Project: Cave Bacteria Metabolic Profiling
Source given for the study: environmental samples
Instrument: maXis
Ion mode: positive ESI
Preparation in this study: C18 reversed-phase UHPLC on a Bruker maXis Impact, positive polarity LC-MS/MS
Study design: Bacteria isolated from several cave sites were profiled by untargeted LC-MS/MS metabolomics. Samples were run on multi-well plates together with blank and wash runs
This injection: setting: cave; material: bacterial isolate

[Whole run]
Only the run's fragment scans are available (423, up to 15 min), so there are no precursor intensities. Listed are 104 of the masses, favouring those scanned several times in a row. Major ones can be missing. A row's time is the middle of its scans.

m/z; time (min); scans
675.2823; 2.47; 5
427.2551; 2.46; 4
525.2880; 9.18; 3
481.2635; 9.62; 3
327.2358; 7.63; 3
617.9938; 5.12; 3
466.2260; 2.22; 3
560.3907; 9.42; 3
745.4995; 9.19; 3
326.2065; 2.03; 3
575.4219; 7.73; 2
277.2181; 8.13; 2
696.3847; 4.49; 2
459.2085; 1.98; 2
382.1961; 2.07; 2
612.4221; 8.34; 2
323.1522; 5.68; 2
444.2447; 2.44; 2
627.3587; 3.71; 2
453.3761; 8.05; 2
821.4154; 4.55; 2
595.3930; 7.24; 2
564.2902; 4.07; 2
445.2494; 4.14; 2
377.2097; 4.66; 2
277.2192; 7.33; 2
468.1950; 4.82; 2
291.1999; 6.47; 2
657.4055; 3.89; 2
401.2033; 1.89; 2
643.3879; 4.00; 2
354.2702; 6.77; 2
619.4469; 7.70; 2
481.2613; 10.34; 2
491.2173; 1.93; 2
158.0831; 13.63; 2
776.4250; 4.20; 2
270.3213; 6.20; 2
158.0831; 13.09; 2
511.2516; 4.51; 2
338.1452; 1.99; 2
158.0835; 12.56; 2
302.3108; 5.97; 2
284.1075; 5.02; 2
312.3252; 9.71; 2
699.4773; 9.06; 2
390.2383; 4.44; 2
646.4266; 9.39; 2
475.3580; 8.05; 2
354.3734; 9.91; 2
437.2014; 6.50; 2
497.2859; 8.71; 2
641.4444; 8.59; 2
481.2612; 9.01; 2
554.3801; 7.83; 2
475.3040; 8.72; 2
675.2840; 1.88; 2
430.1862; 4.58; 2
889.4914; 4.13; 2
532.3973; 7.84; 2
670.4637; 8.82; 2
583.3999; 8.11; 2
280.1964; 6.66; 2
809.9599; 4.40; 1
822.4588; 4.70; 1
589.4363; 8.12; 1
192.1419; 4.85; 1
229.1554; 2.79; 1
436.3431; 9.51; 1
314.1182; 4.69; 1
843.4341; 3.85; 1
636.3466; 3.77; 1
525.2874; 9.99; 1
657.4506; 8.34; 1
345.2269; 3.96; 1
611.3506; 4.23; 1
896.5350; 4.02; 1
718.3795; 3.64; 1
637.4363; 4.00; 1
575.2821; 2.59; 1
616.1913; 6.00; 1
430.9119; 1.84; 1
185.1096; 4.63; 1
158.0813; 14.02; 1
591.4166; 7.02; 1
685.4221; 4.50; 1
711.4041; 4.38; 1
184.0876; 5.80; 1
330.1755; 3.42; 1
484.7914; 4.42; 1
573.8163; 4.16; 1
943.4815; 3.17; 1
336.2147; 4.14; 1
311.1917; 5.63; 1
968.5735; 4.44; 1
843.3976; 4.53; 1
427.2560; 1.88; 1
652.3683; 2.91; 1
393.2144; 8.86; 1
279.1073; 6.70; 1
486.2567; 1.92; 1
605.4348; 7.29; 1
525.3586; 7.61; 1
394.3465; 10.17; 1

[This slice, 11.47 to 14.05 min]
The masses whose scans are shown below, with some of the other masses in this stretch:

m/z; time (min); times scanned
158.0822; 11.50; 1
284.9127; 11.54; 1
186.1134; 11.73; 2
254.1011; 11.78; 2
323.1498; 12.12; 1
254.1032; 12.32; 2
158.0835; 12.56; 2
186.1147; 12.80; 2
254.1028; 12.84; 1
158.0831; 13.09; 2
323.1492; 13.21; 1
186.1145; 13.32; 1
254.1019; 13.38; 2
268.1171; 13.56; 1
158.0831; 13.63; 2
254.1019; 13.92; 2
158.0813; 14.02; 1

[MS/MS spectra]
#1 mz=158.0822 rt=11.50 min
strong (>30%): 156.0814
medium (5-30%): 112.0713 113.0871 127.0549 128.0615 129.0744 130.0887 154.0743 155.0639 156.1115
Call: Tentative composition C7H12NO3+. A better scan would help confirm this. Some main peaks are unassigned, so the spectrum may be mixed.

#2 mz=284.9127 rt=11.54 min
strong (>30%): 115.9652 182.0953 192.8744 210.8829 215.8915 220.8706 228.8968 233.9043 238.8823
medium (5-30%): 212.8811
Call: Likely inorganic or metal-containing ion. A better scan would help confirm this. (p = 0.65)

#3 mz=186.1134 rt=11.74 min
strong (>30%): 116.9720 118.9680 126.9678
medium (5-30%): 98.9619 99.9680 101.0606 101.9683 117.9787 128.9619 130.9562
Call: Tentative composition C9H16NO3+. This spectrum alone may not be enough to confirm it. Some main peaks are unassigned, so the spectrum may be mixed.

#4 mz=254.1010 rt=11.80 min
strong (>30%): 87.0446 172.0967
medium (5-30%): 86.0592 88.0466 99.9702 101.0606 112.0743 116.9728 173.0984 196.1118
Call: Tentatively 2-[acetyl(2-acetyloxyethyl)amino]ethyl acetate, CC(=O)OCCN(CCOC(C)=O)C(C)=O (C10H17NO5, [M+Na]+). A better scan would help confirm this. (p = 0.58).
Annotated peaks:
  172.0967 C8H14NO3+
  101.0606 C5H9O2+
  87.0446 C4H7O2+
  86.0592 C4H8NO+
Possible structures for C10H17NO5 [M+Na]+ (probability):
  2-[acetyl(2-acetyloxyethyl)amino]ethyl acetate, CC(=O)OCCN(CCOC(C)=O)C(C)=O 0.58
  something else 0.42

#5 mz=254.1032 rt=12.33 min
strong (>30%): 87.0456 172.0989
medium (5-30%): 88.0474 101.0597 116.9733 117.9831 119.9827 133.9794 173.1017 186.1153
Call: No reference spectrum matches. Formula candidates: C12H16NO5+ 0.43. Fragments with one fitting formula: 87.0456 C4H7O2+.

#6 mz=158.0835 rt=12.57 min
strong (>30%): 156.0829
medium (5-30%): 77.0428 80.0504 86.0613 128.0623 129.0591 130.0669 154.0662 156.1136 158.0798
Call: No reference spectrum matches. No confident formula. Fragments with one fitting formula: 86.0613 C4H8NO+, 80.0504 C5H6N+.

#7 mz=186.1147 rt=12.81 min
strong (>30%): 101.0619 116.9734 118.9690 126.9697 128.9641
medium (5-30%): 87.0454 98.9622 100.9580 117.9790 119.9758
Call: Tentative composition C9H16NO3+. This spectrum alone may not be enough to confirm it. Some main peaks are unassigned, so the spectrum may be mixed.

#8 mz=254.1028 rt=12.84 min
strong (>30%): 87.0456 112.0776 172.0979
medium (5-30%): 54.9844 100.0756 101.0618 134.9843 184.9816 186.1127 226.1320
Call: Tentative composition C10H17NNaO5+. A better scan would help confirm this. (p = 0.54).
Annotated peaks:
  186.1127 C9H16NO3+
  172.0979 C8H14NO3+
  112.0776 C6H10NO+
  100.0756 C5H10NO+
  87.0456 C4H7O2+
Possible structures for C10H17NO5 [M+Na]+ (probability):
  2-[acetyl(2-acetyloxyethyl)amino]ethyl acetate, CC(=O)OCCN(CCOC(C)=O)C(C)=O 0.28
  something else 0.72

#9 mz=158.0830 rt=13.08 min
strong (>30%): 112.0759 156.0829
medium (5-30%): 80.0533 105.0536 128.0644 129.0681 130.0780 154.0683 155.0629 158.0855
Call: Tentative composition C7H12NO3+. A better scan would help confirm this. Some main peaks are unassigned, so the spectrum may be mixed.

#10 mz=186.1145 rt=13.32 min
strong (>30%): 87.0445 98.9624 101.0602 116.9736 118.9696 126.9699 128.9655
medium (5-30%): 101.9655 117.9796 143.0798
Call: Tentative composition C9H16NO3+. This spectrum alone may not be enough to confirm it. Some main peaks are unassigned, so the spectrum may be mixed.

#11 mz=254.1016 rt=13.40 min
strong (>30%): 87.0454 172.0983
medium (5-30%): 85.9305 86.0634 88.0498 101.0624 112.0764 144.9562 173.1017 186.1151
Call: Tentative composition C10H17NNaO5+. A better scan would help confirm this. (p = 0.70).
Annotated peaks:
  172.0983 C8H14NO3+
  112.0764 C6H10NO+
  87.0454 C4H7O2+
Possible structures for C10H17NO5 [M+Na]+ (probability):
  2-[acetyl(2-acetyloxyethyl)amino]ethyl acetate, CC(=O)OCCN(CCOC(C)=O)C(C)=O 0.32
  something else 0.68

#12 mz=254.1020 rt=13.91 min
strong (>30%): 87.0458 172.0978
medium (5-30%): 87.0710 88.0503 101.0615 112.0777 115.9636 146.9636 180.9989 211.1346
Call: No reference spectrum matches. Formula candidates: C12H16NO5+ 0.55. If C12H16NO5+: assigned product ions: 172.0978 C8H14NO3+, 101.0615 C5H9O2+, 87.0458 C4H7O2+.

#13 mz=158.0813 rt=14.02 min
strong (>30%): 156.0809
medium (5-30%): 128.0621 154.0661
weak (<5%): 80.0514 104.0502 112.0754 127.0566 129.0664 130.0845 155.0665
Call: Tentative composition C7H12NO3+. A better scan would help confirm this. Some main peaks are unassigned, so the spectrum may be mixed.

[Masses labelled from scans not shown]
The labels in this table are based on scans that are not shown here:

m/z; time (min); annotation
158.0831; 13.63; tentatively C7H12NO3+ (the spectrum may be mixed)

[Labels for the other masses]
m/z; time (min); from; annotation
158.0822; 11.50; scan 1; tentatively C7H12NO3+ (the spectrum may be mixed)
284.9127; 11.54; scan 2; probably an inorganic or metal-containing ion
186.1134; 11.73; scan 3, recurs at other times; tentatively C9H16NO3+ (the spectrum may be mixed) (perhaps background, or a peak's tail)
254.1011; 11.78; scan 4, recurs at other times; tentatively 2-[acetyl(2-acetyloxyethyl)amino]ethyl acetate, C10H17NO5 [M+Na]+, usually a lab contaminant (perhaps background, or a peak's tail)
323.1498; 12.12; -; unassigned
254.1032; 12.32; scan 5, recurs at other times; unassigned (perhaps background, or a peak's tail)
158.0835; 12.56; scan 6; unassigned
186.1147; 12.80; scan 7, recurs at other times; tentatively C9H16NO3+ (the spectrum may be mixed) (perhaps background, or a peak's tail)
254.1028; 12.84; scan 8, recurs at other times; tentatively C10H17NNaO5+ (perhaps background, or a peak's tail)
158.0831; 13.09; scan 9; tentatively C7H12NO3+ (the spectrum may be mixed)
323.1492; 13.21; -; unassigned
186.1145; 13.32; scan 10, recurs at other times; tentatively C9H16NO3+ (the spectrum may be mixed) (perhaps background, or a peak's tail)
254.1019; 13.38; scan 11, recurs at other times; tentatively C10H17NNaO5+ (perhaps background, or a peak's tail)
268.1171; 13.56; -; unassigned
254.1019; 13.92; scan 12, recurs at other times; unassigned (perhaps background, or a peak's tail)
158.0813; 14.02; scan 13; tentatively C7H12NO3+ (the spectrum may be mixed)